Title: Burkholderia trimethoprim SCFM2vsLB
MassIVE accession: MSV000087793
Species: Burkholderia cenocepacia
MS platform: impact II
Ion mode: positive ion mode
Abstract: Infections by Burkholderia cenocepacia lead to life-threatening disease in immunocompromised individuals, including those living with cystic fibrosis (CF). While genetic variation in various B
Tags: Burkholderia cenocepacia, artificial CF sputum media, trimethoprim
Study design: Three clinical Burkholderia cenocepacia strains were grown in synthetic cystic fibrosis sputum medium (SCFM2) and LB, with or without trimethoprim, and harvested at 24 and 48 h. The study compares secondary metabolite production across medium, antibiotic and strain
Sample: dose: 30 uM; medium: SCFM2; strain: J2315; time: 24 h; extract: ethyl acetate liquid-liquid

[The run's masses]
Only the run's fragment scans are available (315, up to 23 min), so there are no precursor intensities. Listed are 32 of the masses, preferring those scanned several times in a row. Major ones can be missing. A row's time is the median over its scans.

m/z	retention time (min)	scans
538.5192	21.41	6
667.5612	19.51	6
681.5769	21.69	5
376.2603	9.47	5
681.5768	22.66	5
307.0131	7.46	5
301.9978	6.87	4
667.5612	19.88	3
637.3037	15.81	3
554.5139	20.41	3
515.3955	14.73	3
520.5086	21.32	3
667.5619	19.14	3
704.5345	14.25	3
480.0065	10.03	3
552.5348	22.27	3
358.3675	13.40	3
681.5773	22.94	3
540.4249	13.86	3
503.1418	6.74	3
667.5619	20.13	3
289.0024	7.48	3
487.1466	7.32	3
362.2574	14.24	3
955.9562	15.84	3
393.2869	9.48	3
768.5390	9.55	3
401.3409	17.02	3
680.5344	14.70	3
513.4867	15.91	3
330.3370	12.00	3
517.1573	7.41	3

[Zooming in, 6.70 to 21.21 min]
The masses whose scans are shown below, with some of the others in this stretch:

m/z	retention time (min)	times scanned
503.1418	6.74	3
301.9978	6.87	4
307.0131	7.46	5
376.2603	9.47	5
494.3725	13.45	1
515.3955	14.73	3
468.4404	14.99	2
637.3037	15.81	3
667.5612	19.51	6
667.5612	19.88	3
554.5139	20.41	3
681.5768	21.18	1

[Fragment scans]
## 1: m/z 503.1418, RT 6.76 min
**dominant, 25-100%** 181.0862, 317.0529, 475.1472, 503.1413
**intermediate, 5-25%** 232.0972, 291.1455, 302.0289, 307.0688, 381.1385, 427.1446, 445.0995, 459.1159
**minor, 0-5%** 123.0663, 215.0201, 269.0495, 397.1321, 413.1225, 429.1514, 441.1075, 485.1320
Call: Ion C23H27N4O5S2+, likely [M+H]+ of C23H26N4O5S2; structure open. Confidence 0.73.
Peak formulas, by exact mass: m/z 503.1413 C23H27N4O5S2+ precursor; m/z 485.1320 C23H25N4O4S2+ (H2O lost); m/z 475.1472 C22H27N4O4S2+ (CO lost); m/z 459.1159 C21H23N4O4S2+ (C2H4O lost); m/z 445.0995 C20H21N4O4S2+ (C3H6O lost); m/z 441.1075 C21H21N4O3S2+ (C2H6O2 lost); m/z 232.0972 C13H14NO3+; m/z 181.0862 C10H13O3+

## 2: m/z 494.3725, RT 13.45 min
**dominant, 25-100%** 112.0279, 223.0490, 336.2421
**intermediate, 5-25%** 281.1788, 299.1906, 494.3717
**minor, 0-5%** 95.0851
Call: Candidate ion formulas, none certain: C31H48N3O2+, score 0.12. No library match.

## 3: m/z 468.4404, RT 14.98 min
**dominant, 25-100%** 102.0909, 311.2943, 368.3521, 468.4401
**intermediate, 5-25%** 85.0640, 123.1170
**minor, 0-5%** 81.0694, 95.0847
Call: Likely CCCCCCCCCCCCCCCCCC(=O)OCCN1C(C)(C)CC(O)CC1(C)C or a close isomer (C29H57NO3, [M+H]+). Confidence 0.71.
Peak formulas, by exact mass: m/z 468.4401 C29H58NO3+ precursor; m/z 368.3521 C23H46NO2+; m/z 311.2943 C20H39O2+; m/z 123.1170 C9H15+; m/z 102.0909 C5H12NO+; m/z 95.0847 C7H11+; m/z 85.0640 C5H9O+; m/z 81.0694 C6H9+

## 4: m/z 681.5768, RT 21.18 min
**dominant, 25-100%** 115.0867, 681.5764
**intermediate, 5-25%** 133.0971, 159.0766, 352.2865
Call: Tentatively CCCCCCCCCCCCCC(CC(=O)NC(CCCN)C(=O)O)OC(=O)CC(O)CCCCCCCC1CC1CCCCCC or a related isomer (C40H76N2O6, [M+H]+). Confidence 0.51. Likely class: Carboxylic acids and derivatives.
Peak formulas, by exact mass: m/z 681.5764 C40H77N2O6+ precursor; m/z 352.2865 C21H38NO3+; m/z 159.0766 C6H11N2O3+; m/z 133.0971 C5H13N2O2+; m/z 115.0867 C5H11N2O+

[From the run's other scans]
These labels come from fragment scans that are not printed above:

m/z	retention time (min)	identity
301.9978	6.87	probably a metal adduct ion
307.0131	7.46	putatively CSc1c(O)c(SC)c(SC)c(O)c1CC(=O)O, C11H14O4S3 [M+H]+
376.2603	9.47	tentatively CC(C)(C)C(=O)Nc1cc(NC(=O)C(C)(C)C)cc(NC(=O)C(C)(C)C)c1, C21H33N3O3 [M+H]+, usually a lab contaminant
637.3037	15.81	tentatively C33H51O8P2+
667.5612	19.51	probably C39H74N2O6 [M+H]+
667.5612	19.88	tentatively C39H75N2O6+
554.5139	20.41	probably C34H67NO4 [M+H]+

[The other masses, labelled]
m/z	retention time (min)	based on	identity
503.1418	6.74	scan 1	probably C23H26N4O5S2 [M+H]+
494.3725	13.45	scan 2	no label
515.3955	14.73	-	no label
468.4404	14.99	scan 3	likely CCCCCCCCCCCCCCCCCC(=O)OCCN1C(C)(C)CC(O)CC1(C)C or an isomer, C29H57NO3 [M+H]+, usually a lab contaminant
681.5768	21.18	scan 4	tentatively CCCCCCCCCCCCCC(CC(=O)NC(CCCN)C(=O)O)OC(=O)CC(O)CCCCCCCC1CC1CCCCCC or an isomer, C40H76N2O6 [M+H]+